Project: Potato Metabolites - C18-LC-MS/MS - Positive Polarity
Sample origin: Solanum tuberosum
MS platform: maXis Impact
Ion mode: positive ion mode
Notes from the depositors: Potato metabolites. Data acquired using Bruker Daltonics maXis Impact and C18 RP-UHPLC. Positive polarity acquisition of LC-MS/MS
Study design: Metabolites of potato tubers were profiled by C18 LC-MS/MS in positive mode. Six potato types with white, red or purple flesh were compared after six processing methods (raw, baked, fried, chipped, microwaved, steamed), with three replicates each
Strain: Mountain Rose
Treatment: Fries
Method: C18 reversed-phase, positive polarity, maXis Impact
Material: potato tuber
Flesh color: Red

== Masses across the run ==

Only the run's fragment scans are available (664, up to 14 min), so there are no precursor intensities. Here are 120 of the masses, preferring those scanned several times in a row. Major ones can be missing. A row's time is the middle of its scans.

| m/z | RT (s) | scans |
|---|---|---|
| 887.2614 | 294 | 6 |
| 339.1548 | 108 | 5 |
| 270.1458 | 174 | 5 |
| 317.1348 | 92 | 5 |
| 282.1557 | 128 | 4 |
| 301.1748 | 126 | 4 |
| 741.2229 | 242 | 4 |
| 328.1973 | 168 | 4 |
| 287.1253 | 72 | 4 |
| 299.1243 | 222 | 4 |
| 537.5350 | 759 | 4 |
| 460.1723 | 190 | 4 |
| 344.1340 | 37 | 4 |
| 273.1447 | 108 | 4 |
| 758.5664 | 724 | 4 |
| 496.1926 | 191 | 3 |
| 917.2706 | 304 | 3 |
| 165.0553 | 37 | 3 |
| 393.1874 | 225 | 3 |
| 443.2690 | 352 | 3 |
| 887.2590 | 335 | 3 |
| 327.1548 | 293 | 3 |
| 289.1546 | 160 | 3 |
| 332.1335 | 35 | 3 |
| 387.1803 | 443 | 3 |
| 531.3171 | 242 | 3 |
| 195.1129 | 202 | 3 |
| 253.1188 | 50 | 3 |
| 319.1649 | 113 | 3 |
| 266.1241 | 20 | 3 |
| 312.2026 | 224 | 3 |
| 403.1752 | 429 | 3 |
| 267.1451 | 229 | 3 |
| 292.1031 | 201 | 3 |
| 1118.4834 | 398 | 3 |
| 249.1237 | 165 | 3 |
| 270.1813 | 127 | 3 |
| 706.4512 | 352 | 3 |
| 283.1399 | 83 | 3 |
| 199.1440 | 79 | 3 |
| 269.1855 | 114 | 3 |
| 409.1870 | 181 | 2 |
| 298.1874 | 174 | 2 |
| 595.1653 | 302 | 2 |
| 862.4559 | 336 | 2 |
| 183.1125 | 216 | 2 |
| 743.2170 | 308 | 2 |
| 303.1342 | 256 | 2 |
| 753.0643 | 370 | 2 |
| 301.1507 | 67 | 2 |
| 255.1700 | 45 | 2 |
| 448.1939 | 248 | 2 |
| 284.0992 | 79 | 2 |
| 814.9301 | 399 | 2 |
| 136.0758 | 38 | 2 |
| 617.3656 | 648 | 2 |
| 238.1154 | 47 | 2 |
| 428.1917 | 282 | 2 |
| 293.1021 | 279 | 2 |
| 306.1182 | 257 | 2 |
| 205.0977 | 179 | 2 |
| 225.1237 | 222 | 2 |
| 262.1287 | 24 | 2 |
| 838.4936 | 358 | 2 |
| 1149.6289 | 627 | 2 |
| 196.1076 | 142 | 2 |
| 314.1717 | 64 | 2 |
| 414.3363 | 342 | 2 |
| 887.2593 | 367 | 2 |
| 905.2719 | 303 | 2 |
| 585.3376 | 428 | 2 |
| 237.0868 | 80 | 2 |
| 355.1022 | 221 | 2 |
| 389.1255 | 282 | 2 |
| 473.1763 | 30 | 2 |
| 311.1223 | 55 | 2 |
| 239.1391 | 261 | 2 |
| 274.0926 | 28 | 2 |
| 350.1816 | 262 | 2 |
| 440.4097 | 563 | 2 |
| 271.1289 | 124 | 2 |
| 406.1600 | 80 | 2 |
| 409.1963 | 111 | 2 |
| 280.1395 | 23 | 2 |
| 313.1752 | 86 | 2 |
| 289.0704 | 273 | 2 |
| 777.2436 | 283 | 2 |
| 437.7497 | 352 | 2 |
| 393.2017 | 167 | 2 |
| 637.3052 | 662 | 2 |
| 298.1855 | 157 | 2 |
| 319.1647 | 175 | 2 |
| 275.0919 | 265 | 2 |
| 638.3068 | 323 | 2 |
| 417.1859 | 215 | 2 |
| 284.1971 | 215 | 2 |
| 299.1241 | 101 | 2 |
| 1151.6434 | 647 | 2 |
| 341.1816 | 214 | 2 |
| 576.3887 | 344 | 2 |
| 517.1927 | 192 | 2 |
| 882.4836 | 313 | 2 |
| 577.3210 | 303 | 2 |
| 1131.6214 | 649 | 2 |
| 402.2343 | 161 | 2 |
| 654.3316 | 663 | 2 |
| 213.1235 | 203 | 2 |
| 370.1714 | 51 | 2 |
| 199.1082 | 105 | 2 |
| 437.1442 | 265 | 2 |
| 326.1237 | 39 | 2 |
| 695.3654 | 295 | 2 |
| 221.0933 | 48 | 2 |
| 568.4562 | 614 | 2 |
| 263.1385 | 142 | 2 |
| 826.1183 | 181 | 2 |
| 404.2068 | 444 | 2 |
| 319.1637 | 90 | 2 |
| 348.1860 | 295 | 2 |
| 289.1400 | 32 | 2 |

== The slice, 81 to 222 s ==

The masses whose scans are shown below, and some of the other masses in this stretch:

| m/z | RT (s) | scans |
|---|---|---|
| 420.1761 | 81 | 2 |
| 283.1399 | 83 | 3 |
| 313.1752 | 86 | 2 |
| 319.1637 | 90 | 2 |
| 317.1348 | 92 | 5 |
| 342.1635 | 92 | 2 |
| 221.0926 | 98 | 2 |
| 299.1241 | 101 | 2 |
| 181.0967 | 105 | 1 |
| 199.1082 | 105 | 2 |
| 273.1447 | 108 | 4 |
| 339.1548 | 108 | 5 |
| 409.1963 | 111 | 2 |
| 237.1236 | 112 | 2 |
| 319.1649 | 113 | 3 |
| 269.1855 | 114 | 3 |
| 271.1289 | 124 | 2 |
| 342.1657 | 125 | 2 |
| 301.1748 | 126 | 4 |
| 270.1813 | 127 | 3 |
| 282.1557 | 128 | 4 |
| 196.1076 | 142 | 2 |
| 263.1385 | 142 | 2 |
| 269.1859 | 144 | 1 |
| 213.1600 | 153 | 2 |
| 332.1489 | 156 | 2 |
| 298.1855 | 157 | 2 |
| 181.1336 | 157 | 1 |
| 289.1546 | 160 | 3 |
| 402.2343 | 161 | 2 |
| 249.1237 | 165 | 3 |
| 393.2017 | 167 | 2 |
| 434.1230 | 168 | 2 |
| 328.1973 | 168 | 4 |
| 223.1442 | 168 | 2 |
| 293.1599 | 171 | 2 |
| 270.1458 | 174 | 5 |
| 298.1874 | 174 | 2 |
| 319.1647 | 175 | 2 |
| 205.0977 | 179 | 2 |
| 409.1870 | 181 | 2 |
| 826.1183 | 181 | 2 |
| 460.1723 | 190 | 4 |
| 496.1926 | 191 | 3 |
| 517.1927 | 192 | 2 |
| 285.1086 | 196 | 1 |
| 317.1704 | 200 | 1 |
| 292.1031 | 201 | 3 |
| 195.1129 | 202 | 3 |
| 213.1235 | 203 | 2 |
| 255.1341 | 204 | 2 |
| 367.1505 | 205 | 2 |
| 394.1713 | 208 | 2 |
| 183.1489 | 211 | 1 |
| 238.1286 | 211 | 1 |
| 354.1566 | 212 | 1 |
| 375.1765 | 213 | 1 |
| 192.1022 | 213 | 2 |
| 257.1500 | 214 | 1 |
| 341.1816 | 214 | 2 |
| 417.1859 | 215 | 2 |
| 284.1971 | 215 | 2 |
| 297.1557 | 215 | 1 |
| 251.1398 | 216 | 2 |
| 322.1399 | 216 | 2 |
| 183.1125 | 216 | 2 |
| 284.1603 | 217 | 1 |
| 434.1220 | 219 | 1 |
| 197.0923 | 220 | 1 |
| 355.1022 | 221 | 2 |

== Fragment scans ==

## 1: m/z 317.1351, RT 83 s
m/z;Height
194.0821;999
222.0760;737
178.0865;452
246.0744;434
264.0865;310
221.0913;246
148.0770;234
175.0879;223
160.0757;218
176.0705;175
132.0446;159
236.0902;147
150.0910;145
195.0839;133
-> Tentative composition C13H21N2O7+.
Peaks: m/z 132.0446 C8H6NO+; m/z 150.0910 C9H12NO+ (loss of C4H9NO6); m/z 160.0757 C10H10NO+; m/z 176.0705 C10H10NO2+; m/z 178.0865 C10H12NO2+ (loss of C3H9NO5); m/z 194.0821 C10H12NO3+ (loss of C3H9NO4); m/z 221.0913 C11H13N2O3+; m/z 222.0760 C11H12NO4+; m/z 236.0902 C12H14NO4+; m/z 246.0744 C13H12NO4+; m/z 264.0865 C13H14NO5+ (loss of 2 H2O + NH3)

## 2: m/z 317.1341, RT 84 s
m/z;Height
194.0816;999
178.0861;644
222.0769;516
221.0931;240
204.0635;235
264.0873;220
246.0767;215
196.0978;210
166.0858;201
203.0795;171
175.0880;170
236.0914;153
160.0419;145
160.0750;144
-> Tentative composition C13H21N2O7+.
Peaks: m/z 160.0750 C10H10NO+; m/z 166.0858 C9H12NO2+ (loss of C4H9NO5); m/z 178.0861 C10H12NO2+ (loss of C3H9NO5); m/z 194.0816 C10H12NO3+ (loss of C3H9NO4); m/z 196.0978 C10H14NO3+ (loss of C3H7NO4); m/z 203.0795 C11H11N2O2+; m/z 204.0635 C11H10NO3+; m/z 221.0931 C11H13N2O3+; m/z 222.0769 C11H12NO4+; m/z 236.0914 C12H14NO4+; m/z 246.0767 C13H12NO4+; m/z 264.0873 C13H14NO5+ (loss of 2 H2O + NH3)

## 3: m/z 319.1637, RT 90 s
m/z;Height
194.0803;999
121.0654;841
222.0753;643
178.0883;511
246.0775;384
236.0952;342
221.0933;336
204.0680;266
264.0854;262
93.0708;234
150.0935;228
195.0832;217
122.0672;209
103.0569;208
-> Tentative composition C17H23N2O4+. A better scan would help confirm this.
Peaks: m/z 93.0708 C7H9+; m/z 121.0654 C8H9O+ (loss of C9H14N2O3); m/z 194.0803 C10H12NO3+ (loss of C7H11NO); m/z 204.0680 C14H8N2+•; m/z 221.0933 C11H13N2O3+ (loss of C6H10O); m/z 222.0753 C11H12NO4+ (loss of C6H11N); m/z 236.0952 C15H12N2O+•; m/z 246.0775 C13H12NO4+ (loss of C4H11N)

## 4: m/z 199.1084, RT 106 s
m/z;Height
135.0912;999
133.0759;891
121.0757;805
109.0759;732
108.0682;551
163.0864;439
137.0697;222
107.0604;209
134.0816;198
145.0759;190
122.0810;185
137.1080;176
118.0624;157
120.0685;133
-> C9H15N2O3+; most likely C9H14N2O3 as [M+H]+. No structure assigned. Class: Diazines.
Structure candidates for C9H14N2O3 [M+H]+, most likely first: 2-Methyl-3-(2',3',4'-trihydroxybutyl)pyrazine, Cc1nccnc1CC(O)C(O)CO (0.36); 4-(6-methylpyrazin-2-yl)butane-1,2,3-triol, Cc1cncc(CC(O)C(O)CO)n1 (0.17); other (0.47)
Peaks: m/z 107.0604 C6H7N2+ (loss of C3H8O3); m/z 108.0682 C6H8N2+•; m/z 109.0759 C6H9N2+ (loss of C3H6O3); m/z 120.0685 C7H8N2+•; m/z 121.0757 C7H9N2+ (loss of C2H6O3); m/z 133.0759 C8H9N2+; m/z 135.0912 C8H11N2+ (loss of CH2O2 + H2O); m/z 137.0697 C7H9N2O+ (loss of C2H6O2); m/z 137.1080 C8H13N2+ (loss of CH2O3); m/z 145.0759 C9H9N2+ (loss of 3 H2O); m/z 163.0864 C9H11N2O+ (loss of 2 H2O)

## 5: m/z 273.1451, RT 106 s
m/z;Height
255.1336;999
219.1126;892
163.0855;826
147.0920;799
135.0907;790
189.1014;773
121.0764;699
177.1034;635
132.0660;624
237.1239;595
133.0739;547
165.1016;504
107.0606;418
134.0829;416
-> C12H21N2O5+; most likely C12H20N2O5 as [M+H]+. No structure assigned. Class: Diazines.
Structure candidates for C12H20N2O5 [M+H]+, most likely first: 4-[5-(3,4-dihydroxybutyl)pyrazin-2-yl]butane-1,2,3-triol, OCC(O)CCc1cnc(CC(O)C(O)CO)cn1 (0.18); other (0.82)
Peaks: m/z 107.0606 C6H7N2+ (loss of C6H14O5); m/z 121.0764 C7H9N2+ (loss of C5H12O5); m/z 132.0660 C5H10NO3+ (loss of C7H11NO2); m/z 134.0829 C8H10N2+•; m/z 135.0907 C8H11N2+ (loss of C4H10O5); m/z 147.0920 C9H11N2+; m/z 163.0855 C9H11N2O+; m/z 165.1016 C9H13N2O+ (loss of C3H8O4); m/z 189.1014 C11H13N2O+; m/z 219.1126 C12H15N2O2+ (loss of 3 H2O); m/z 237.1239 C12H17N2O3+ (loss of 2 H2O); m/z 255.1336 C12H19N2O4+ (loss of H2O)

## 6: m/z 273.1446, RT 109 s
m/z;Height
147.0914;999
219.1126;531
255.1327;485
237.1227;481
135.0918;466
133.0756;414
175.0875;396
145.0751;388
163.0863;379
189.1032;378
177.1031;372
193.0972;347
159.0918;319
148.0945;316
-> C12H21N2O5+; most likely C12H20N2O5 as [M+H]+. No structure assigned.
Structure candidates for C12H20N2O5 [M+H]+, most likely first: 4-[5-(3,4-dihydroxybutyl)pyrazin-2-yl]butane-1,2,3-triol, OCC(O)CCc1cnc(CC(O)C(O)CO)cn1 (0.18); other (0.82)
Peaks: m/z 133.0756 C8H9N2+; m/z 135.0918 C8H11N2+ (loss of C4H10O5); m/z 145.0751 C9H9N2+; m/z 147.0914 C9H11N2+; m/z 159.0918 C10H11N2+; m/z 163.0863 C9H11N2O+; m/z 175.0875 C10H11N2O+; m/z 177.1031 C10H13N2O+; m/z 189.1032 C11H13N2O+; m/z 193.0972 C10H13N2O2+; m/z 219.1126 C12H15N2O2+ (loss of 3 H2O); m/z 237.1227 C12H17N2O3+ (loss of 2 H2O); m/z 255.1327 C12H19N2O4+ (loss of H2O)

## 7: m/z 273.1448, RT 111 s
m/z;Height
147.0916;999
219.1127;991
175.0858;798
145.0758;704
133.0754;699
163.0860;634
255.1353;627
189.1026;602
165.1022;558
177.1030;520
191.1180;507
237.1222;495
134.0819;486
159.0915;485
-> C12H21N2O5+; most likely C12H20N2O5 as [M+H]+. No structure assigned. Class: Diazines.
Structure candidates for C12H20N2O5 [M+H]+, most likely first: 4-[5-(3,4-dihydroxybutyl)pyrazin-2-yl]butane-1,2,3-triol, OCC(O)CCc1cnc(CC(O)C(O)CO)cn1 (0.18); other (0.82)
Peaks: m/z 133.0754 C8H9N2+; m/z 134.0819 C5H12NO3+ (loss of C7H9NO2); m/z 145.0758 C9H9N2+; m/z 147.0916 C9H11N2+; m/z 159.0915 C10H11N2+; m/z 163.0860 C9H11N2O+; m/z 165.1022 C9H13N2O+ (loss of C3H8O4); m/z 175.0858 C10H11N2O+; m/z 177.1030 C10H13N2O+; m/z 189.1026 C11H13N2O+; m/z 191.1180 C11H15N2O+; m/z 219.1127 C12H15N2O2+ (loss of 3 H2O); m/z 237.1222 C12H17N2O3+ (loss of 2 H2O); m/z 255.1353 C12H19N2O4+ (loss of H2O)

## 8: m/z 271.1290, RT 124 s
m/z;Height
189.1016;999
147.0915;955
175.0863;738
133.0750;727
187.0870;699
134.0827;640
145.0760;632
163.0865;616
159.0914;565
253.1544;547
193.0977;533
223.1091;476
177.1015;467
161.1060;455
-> C12H19N2O5+; most likely C12H18N2O5 as [M+H]+. No structure assigned.
Structure candidates, most likely first: OCC(O)C=Cc1cnc(CC(O)C(O)CO)cn1 as [M+H]+ (0.43); 4-[6-(2,3,4-trihydroxybutyl)pyrazin-2-yl]butane-1,2,3-triol, OCC(O)C(O)Cc1cncc(CC(O)C(O)CO)n1 as [M+H-H2O]+ (0.06); other (0.51)
Peaks: m/z 133.0750 C8H9N2+ (loss of C4H10O5); m/z 134.0827 C8H10N2+•; m/z 145.0760 C9H9N2+; m/z 147.0915 C9H11N2+ (loss of C3H8O5); m/z 159.0914 C10H11N2+; m/z 161.1060 C10H13N2+ (loss of C2H6O5); m/z 163.0865 C9H11N2O+ (loss of C3H8O4); m/z 175.0863 C10H11N2O+; m/z 177.1015 C10H13N2O+ (loss of C2H6O4); m/z 187.0870 C11H11N2O+; m/z 189.1016 C11H13N2O+; m/z 193.0977 C10H13N2O2+ (loss of C2H6O3)

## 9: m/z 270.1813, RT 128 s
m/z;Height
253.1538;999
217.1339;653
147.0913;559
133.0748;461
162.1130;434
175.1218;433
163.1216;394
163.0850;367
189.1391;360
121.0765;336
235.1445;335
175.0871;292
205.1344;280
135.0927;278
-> Tentative composition C13H24N3O3+.
Peaks: m/z 121.0765 C7H9N2+ (loss of C6H15NO3); m/z 133.0748 C8H9N2+; m/z 147.0913 C9H11N2+; m/z 162.1130 C7H16NO3+ (loss of C6H8N2); m/z 163.1216 C10H15N2+ (loss of C3H9NO3); m/z 175.0871 C10H11N2O+; m/z 175.1218 C11H15N2+; m/z 189.1391 C12H17N2+; m/z 205.1344 C12H17N2O+; m/z 217.1339 C13H17N2O+ (loss of 2 H2O + NH3); m/z 235.1445 C13H19N2O2+ (loss of H2O + NH3); m/z 253.1538 C13H21N2O3+ (loss of NH3)

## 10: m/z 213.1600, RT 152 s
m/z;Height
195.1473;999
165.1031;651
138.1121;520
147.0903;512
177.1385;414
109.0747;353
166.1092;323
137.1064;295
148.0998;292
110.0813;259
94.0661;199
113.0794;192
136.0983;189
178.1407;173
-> C11H21N2O2+; most likely C11H20N2O2 as [M+H]+. No structure assigned. Class: Azoles.
Peaks: m/z 94.0661 C6H8N+ (loss of C5H13NO2); m/z 109.0747 C6H9N2+ (loss of C5H12O2); m/z 136.0983 C8H12N2+•; m/z 137.1064 C8H13N2+ (loss of C3H8O2); m/z 147.0903 C9H11N2+; m/z 148.0998 C9H12N2+•; m/z 165.1031 C9H13N2O+; m/z 177.1385 C11H17N2+ (loss of 2 H2O); m/z 195.1473 C11H19N2O+ (loss of H2O)

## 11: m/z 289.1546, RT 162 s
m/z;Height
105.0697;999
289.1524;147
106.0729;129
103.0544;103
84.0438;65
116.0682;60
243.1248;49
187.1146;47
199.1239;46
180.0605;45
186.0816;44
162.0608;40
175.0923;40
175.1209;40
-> C16H21N2O3+; most likely C16H20N2O3 as [M+H]+. No structure assigned.
Peaks: m/z 84.0438 C4H6NO+; m/z 103.0544 C8H7+ (loss of C8H14N2O3); m/z 105.0697 C8H9+ (loss of C8H12N2O3); m/z 199.1239 C13H15N2+ (loss of C3H6O3); m/z 289.1524 C16H21N2O3+ precursor

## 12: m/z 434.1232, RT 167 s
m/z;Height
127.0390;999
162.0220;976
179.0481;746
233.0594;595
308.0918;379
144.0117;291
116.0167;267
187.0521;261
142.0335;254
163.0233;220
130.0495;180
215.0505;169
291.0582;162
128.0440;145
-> C16H24N3O9S+; most likely C16H23N3O9S as [M+H]+. No structure assigned. Class: Carboxylic acids and derivatives.
Peaks: m/z 116.0167 C4H6NOS+; m/z 127.0390 C6H7O3+; m/z 130.0495 C5H8NO3+; m/z 142.0335 C2H8NO6+; m/z 144.0117 C5H6NO2S+; m/z 162.0220 C5H8NO3S+; m/z 187.0521 C7H11N2O2S+; m/z 291.0582 C10H13NO9+•

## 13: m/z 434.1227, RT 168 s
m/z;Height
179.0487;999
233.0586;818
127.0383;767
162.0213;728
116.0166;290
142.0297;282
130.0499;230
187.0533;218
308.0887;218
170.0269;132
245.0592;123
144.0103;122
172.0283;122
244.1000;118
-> C16H24N3O9S+; most likely C16H23N3O9S as [M+H]+. No structure assigned. Class: Carboxylic acids and derivatives.
Peaks: m/z 116.0166 C4H6NOS+; m/z 127.0383 C6H7O3+; m/z 130.0499 C5H8NO3+; m/z 144.0103 C5H6NO2S+; m/z 162.0213 C5H8NO3S+; m/z 170.0269 C7H8NO2S+; m/z 172.0283 C3H10NO5S+; m/z 244.1000 C11H18NO3S+ (loss of C5H6N2O6)

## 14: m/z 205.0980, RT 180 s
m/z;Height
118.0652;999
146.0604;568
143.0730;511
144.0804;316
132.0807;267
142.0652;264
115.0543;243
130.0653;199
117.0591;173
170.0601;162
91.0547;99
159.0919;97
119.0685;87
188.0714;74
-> Neutral formula C11H12N2O2 ([M+H]+); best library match Tryptophan, SMILES c1cccc2c(CC(N)C(=O)O)c[nH]c12. Class: Organoheterocyclic compounds > Indoles and derivatives.
Peaks: m/z 91.0547 C7H7+ (loss of C4H6N2O2); m/z 115.0543 C9H7+ (loss of C2H6N2O2); m/z 118.0652 C8H8N+ (piece *c1c[nH]c2ccccc12); m/z 130.0653 C9H8N+ indolylmethyl (quinolinium); m/z 132.0807 C9H10N+ (piece *Cc1c[nH]c2ccccc12); m/z 142.0652 C10H8N+ (loss of CH5NO2); m/z 143.0730 C10H9N+•; m/z 144.0804 C10H10N+ (loss of CH3NO2); m/z 146.0604 C9H8NO+ (loss of C2H5NO); m/z 159.0919 C10H11N2+ tryptophan immonium; m/z 170.0601 C11H8NO+ (loss of H2O + NH3); m/z 188.0714 C11H10NO2+ (loss of NH3)

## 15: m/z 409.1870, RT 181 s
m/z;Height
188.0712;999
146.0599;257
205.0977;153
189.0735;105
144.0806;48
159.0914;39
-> Ion formula C22H25N4O4+; adduct and structure open. Class: Indoles and derivatives.
Peaks: m/z 144.0806 C10H10N+; m/z 146.0599 C9H8NO+; m/z 188.0712 C11H10NO2+; m/z 205.0977 C11H13N2O2+

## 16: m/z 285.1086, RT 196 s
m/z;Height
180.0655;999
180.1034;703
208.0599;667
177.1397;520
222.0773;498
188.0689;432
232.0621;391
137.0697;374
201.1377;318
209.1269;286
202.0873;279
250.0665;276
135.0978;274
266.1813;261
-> Ion formula C12H17N2O6+; adduct and structure open. A better scan would help confirm this.

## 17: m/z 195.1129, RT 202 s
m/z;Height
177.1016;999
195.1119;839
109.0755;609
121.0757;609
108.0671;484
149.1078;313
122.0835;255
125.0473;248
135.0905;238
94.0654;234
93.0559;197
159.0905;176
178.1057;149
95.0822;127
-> Ion formula C10H15N2O2+; adduct and structure open. Class: Carboxylic acids and derivatives.
Peaks: m/z 93.0559 C6H7N+•; m/z 94.0654 C6H8N+ (loss of C4H7NO2); m/z 108.0671 C6H8N2+•; m/z 109.0755 C6H9N2+ (loss of C4H6O2); m/z 121.0757 C7H9N2+ (loss of C3H6O2); m/z 122.0835 C7H10N2+•; m/z 125.0473 C6H7NO2+•; m/z 135.0905 C8H11N2+ (loss of C2H4O2); m/z 149.1078 C9H13N2+ (loss of CH2O2); m/z 159.0905 C10H11N2+ (loss of 2 H2O); m/z 177.1016 C10H13N2O+ (loss of H2O); m/z 195.1119 C10H15N2O2+ precursor

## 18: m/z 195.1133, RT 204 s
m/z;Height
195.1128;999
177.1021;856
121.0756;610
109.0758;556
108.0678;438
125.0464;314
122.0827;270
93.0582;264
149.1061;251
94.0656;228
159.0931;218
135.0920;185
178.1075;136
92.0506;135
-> C10H15N2O2+; most likely C10H14N2O2 as [M+H]+. No structure assigned.
Peaks: m/z 93.0582 C6H7N+•; m/z 94.0656 C6H8N+ (loss of C4H7NO2); m/z 108.0678 C6H8N2+•; m/z 109.0758 C6H9N2+ (loss of C4H6O2); m/z 121.0756 C7H9N2+ (loss of C3H6O2); m/z 122.0827 C7H10N2+•; m/z 125.0464 C6H7NO2+•; m/z 135.0920 C8H11N2+ (loss of C2H4O2); m/z 149.1061 C9H13N2+ (loss of CH2O2); m/z 177.1021 C10H13N2O+ (loss of H2O); m/z 195.1128 C10H15N2O2+ precursor

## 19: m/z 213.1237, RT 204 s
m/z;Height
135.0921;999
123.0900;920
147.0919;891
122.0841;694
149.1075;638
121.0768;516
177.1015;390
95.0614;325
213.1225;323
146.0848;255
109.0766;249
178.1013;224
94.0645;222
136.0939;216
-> C10H17N2O3+; most likely C10H16N2O3 as [M+H]+. No structure assigned. Class: Diazines.
Structure candidates for C10H16N2O3 [M+H]+, most likely first: 4-(5,6-dimethylpyrazin-2-yl)butane-1,2,3-triol, Cc1ncc(CC(O)C(O)CO)nc1C (0.13); Cc1cnc(C)c(CC(O)C(O)CO)n1 (in silico) (0.06); Cc1cnc(CC(O)C(O)CO)c(C)n1 (in silico) (0.03); other (0.78)
Peaks: m/z 94.0645 C6H8N+ (loss of C4H9NO3); m/z 95.0614 C5H7N2+ (loss of C5H10O3); m/z 109.0766 C6H9N2+ (loss of C4H8O3); m/z 121.0768 C7H9N2+ (loss of C3H8O3); m/z 122.0841 C7H10N2+•; m/z 135.0921 C8H11N2+ (loss of C2H6O3); m/z 146.0848 C9H10N2+•; m/z 147.0919 C9H11N2+; m/z 149.1075 C9H13N2+ (loss of CH2O2 + H2O); m/z 177.1015 C10H13N2O+ (loss of 2 H2O); m/z 213.1225 C10H17N2O3+ precursor

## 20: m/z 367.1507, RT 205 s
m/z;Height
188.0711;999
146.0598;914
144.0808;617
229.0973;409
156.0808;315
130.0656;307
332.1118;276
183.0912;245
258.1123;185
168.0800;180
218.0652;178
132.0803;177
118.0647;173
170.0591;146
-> C17H22N2O7, seen as [M+H]+. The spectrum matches 1-beta-D-Glucopyranosyl-L-tryptophan, NC(Cc1cn(C2OC(CO)C(O)C(O)C2O)c2ccccc12)C(=O)O (MSI level 2). Class: Nucleosides, nucleotides, and analogues / Nucleoside and nucleotide analogues.
Peaks: m/z 118.0647 C8H8N+; m/z 130.0656 C9H8N+ indolylmethyl (quinolinium); m/z 132.0803 C9H10N+; m/z 144.0808 C10H10N+; m/z 146.0598 C9H8NO+; m/z 156.0808 C11H10N+; m/z 168.0800 C12H10N+ (loss of C5H13NO7); m/z 170.0591 C11H8NO+ (loss of C6H15NO6); m/z 183.0912 C12H11N2+ (loss of C5H12O7); m/z 188.0711 C11H10NO2+ (loss of C6H13NO5); m/z 218.0652 C8H12NO6+ (loss of C9H11NO); m/z 229.0973 C13H13N2O2+ (loss of C4H10O5); m/z 258.1123 C15H16NO3+ (loss of C2H7NO4); m/z 332.1118 C17H18NO6+ (loss of H2O + NH3)

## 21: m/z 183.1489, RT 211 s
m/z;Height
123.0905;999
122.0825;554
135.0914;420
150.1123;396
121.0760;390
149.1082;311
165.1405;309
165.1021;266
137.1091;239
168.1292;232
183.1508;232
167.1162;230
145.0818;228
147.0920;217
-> C10H19N2O+; most likely C10H18N2O as [M+H]+. No structure assigned. Much of the strong signal is not assigned to this ion.

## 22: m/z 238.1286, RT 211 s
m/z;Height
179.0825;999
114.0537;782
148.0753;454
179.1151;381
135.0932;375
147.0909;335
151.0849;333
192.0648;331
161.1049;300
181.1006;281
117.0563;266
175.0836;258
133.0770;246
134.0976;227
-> Formula: undetermined. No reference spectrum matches.

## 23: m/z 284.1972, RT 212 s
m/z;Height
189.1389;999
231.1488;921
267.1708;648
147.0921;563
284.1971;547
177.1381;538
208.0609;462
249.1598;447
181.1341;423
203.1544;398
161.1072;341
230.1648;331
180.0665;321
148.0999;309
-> C14H26N3O3+; most likely C14H25N3O3 as [M+H]+. No structure assigned.
Peaks: m/z 147.0921 C9H11N2+; m/z 148.0999 C9H12N2+•; m/z 177.1381 C11H17N2+ (loss of C3H9NO3); m/z 181.1341 C10H17N2O+ (loss of C4H9NO2); m/z 189.1389 C12H17N2+; m/z 203.1544 C13H19N2+; m/z 230.1648 C14H20N3+ (loss of 3 H2O); m/z 231.1488 C14H19N2O+ (loss of 2 H2O + NH3); m/z 249.1598 C14H21N2O2+ (loss of H2O + NH3); m/z 267.1708 C14H23N2O3+ (loss of NH3); m/z 284.1971 C14H26N3O3+ precursor

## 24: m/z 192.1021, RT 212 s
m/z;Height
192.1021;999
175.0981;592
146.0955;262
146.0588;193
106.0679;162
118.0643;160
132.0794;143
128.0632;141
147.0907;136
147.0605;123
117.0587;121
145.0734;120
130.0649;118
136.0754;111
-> Ion formula C11H14NO2+; adduct and structure open. A better scan would help confirm this.

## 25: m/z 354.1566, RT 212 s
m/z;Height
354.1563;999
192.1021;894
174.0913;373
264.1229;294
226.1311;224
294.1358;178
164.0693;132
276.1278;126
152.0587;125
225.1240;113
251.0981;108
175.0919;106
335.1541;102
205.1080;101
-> Losses from the precursor: C2H4O2 to 294.1358, C6H10O5 to 192.1021, C6H12O6 to 174.0913. Formula: undetermined. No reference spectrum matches.

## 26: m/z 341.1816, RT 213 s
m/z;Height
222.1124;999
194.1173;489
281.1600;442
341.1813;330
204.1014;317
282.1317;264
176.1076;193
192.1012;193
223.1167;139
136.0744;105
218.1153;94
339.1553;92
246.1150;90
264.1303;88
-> Losses from the precursor: C2H4O2 to 281.1600. Formula candidates: C15H25N4O5+, score 0.52. The first would be C15H24N4O5 as [M+H]+. If C15H25N4O5+: fragments: 281.1600 C13H21N4O3+, 222.1124 C12H16NO3+, 204.1014 C12H14NO2+, 194.1173 C11H16NO2+, 192.1012 C11H14NO2+, 176.1076 C11H14NO+. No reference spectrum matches.

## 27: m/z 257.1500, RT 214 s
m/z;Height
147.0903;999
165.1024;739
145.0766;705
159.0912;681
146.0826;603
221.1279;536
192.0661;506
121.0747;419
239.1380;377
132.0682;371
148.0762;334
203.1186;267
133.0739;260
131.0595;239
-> [M+H]+ of C12H20N2O4; a weak lead is 4-[5-(3,4-dihydroxybutyl)pyrazin-2-yl]butane-1,2-diol, OCC(O)CCc1cnc(CCC(O)CO)cn1 or something close to it. Class: Diazines.
Structure candidates for C12H20N2O4 [M+H]+, most likely first: 4-[5-(3,4-dihydroxybutyl)pyrazin-2-yl]butane-1,2-diol, OCC(O)CCc1cnc(CCC(O)CO)cn1 (0.12); other (0.88)
Peaks: m/z 121.0747 C7H9N2+ (loss of C5H12O4); m/z 131.0595 C8H7N2+; m/z 132.0682 C8H8N2+•; m/z 145.0766 C9H9N2+; m/z 146.0826 C9H10N2+•; m/z 147.0903 C9H11N2+; m/z 148.0762 C9H10NO+; m/z 159.0912 C10H11N2+; m/z 165.1024 C9H13N2O+ (loss of C3H8O3); m/z 203.1186 C12H15N2O+ (loss of 3 H2O); m/z 221.1279 C12H17N2O2+ (loss of 2 H2O); m/z 239.1380 C12H19N2O3+ (loss of H2O)

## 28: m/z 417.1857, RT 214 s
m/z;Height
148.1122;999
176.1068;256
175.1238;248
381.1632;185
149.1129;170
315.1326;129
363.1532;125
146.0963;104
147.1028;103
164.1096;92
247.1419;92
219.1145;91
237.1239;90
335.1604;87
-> Losses from the precursor: 2 H2O to 381.1632, 3 H2O to 363.1532. Low-mass fragments fit 148.1122 C10H14N+, 146.0963 C10H12N+. Formula candidates: C18H29N2O9+, score 0.26. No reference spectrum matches.

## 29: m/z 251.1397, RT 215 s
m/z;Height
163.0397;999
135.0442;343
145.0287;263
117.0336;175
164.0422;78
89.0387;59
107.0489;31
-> Likely Caffeoyl putrescin, NCCCCNC(=O)C=Cc1ccc(O)c(O)c1 (C13H18N2O3, [M+H]+).
Structure candidates for C13H18N2O3 [M+H]+, most likely first: Caffeoyl putrescin, NCCCCNC(=O)C=Cc1ccc(O)c(O)c1 (0.88); other (0.12)
Peaks: m/z 89.0387 C7H5+ (loss of C6H14N2O3); m/z 117.0336 C8H5O+ (loss of C5H14N2O2); m/z 135.0442 C8H7O2+ (piece *C=Cc1ccc(O)c(O)c1); m/z 163.0397 C9H7O3+ caffeoyl acylium

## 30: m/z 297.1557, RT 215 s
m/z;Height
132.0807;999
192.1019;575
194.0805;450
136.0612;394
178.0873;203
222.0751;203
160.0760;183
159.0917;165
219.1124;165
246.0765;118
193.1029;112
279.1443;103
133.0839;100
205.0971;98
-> Losses from the precursor: H2O to 279.1443. Low-mass fragments fit 132.0807 C9H10N+. Formula candidates: C13H21N4O4+, score 0.35. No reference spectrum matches.

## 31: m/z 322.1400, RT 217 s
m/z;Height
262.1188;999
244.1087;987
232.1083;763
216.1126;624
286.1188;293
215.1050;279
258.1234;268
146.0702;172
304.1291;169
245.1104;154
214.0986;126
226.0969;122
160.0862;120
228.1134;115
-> C15H20N3O5+; most likely C15H19N3O5 as [M+H]+. No structure assigned.
Peaks: m/z 146.0702 C8H8N3+ (loss of C7H12O5); m/z 160.0862 C9H10N3+ (loss of C6H10O5); m/z 216.1126 C12H14N3O+ (loss of C3H6O4); m/z 226.0969 C13H12N3O+; m/z 228.1134 C13H14N3O+ (loss of C2H6O4); m/z 232.1083 C12H14N3O2+ (loss of C3H6O3); m/z 258.1234 C14H16N3O2+ (loss of CH2O2 + H2O); m/z 262.1188 C13H16N3O3+ (loss of C2H4O2); m/z 286.1188 C15H16N3O3+ (loss of 2 H2O); m/z 304.1291 C15H18N3O4+ (loss of H2O)

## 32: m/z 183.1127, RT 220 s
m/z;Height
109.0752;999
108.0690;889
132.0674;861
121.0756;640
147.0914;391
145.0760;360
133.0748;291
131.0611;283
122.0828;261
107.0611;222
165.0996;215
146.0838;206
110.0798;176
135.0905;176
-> C9H15N2O2+; most likely C9H14N2O2 as [M+H]+. No structure assigned. Class: Diazines.
Peaks: m/z 107.0611 C6H7N2+ (loss of C3H8O2); m/z 108.0690 C6H8N2+•; m/z 109.0752 C6H9N2+ (loss of C3H6O2); m/z 121.0756 C7H9N2+ (loss of C2H6O2); m/z 122.0828 C7H10N2+•; m/z 131.0611 C8H7N2+; m/z 132.0674 C8H8N2+•; m/z 133.0748 C8H9N2+; m/z 135.0905 C8H11N2+ (loss of CH4O2); m/z 146.0838 C9H10N2+•; m/z 147.0914 C9H11N2+ (loss of 2 H2O)

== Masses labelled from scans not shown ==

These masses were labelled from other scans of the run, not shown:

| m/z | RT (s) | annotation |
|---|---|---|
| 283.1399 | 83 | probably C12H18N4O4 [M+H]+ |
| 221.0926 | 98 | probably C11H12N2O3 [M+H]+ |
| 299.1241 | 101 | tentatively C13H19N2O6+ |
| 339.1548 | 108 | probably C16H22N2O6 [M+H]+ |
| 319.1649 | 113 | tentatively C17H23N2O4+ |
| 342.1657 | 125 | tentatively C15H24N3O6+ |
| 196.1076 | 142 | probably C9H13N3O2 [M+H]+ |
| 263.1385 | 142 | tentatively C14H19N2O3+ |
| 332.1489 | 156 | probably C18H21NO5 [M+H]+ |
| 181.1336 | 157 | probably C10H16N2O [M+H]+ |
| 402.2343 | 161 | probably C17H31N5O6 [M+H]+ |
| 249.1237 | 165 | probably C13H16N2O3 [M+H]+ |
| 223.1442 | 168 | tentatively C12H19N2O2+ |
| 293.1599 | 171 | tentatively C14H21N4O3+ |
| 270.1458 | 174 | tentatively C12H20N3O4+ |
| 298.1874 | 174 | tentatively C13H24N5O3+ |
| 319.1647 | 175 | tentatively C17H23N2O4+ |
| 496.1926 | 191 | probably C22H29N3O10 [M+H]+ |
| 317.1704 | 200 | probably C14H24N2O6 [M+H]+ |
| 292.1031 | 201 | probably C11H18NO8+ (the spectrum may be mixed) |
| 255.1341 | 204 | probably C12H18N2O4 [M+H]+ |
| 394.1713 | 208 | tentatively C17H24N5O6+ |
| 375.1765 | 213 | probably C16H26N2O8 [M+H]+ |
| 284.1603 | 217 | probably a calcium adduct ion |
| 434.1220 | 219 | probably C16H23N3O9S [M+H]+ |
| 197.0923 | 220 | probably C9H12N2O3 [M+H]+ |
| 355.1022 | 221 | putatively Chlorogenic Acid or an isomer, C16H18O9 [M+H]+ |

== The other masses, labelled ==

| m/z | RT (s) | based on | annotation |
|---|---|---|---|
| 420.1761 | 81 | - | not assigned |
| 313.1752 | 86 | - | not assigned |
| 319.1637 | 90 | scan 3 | tentatively C17H23N2O4+ |
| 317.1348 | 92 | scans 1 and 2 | tentatively C13H21N2O7+ |
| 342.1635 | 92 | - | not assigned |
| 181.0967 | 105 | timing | probably [M+H-H2O]+ of the molecule that gives 199.1082 (C9H14N2O3) |
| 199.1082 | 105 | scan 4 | probably C9H14N2O3 [M+H]+ |
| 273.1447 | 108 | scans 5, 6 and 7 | probably C12H20N2O5 [M+H]+ |
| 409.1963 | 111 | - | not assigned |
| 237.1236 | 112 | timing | probably [M+H-2H2O]+ of the molecule that gives 273.1447 (C12H20N2O5) |
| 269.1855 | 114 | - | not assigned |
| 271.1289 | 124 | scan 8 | probably C12H18N2O5 [M+H]+ |
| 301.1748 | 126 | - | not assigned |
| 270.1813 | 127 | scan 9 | tentatively C13H24N3O3+ |
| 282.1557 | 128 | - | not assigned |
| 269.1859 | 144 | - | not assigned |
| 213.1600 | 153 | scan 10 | probably C11H20N2O2 [M+H]+ |
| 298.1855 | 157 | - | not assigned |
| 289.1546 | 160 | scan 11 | probably C16H20N2O3 [M+H]+ |
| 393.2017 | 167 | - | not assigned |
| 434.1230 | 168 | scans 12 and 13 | probably C16H23N3O9S [M+H]+ |
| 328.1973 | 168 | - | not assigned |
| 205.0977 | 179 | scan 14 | putatively Tryptophan, C11H12N2O2 [M+H]+ |
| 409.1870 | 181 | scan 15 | C22H25N4O4+ |
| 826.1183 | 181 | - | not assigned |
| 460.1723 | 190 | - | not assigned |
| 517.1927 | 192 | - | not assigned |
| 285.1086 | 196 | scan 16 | probably C12H17N2O6+ |
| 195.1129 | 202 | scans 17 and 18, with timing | probably [M+H-H2O]+ of the molecule that gives 213.1235 (C10H16N2O3) |
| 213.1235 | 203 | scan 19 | probably C10H16N2O3 [M+H]+ |
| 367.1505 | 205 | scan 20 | putatively 1-beta-D-Glucopyranosyl-L-tryptophan, C17H22N2O7 [M+H]+ |
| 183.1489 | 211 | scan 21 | probably C10H18N2O [M+H]+ (the spectrum may be mixed) |
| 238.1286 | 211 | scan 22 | not assigned |
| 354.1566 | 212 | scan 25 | not assigned |
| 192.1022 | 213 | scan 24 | probably C11H14NO2+ |
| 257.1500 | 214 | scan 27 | tentatively 4-[5-(3,4-dihydroxybutyl)pyrazin-2-yl]butane-1,2-diol or an isomer, C12H20N2O4 [M+H]+ |
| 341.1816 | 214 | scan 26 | not assigned |
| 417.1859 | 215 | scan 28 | not assigned |
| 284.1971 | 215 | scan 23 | probably C14H25N3O3 [M+H]+ |
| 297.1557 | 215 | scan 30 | not assigned |
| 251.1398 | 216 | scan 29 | likely Caffeoyl putrescin, C13H18N2O3 [M+H]+ |
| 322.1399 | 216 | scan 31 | probably C15H19N3O5 [M+H]+ |
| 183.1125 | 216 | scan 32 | probably C9H14N2O2 [M+H]+ |

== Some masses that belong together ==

- At 105 s, 2 masses probably come from one molecule, C9H14N2O3: 199.1082 [M+H]+ and 181.0967 [M+H-H2O]+.
- At 108 s, 2 masses probably come from one molecule, C12H20N2O5: 273.1447 [M+H]+ and 237.1236 [M+H-2H2O]+.
- At 203 s, 2 masses probably come from one molecule, C10H16N2O3: 213.1235 [M+H]+ and 195.1129 [M+H-H2O]+.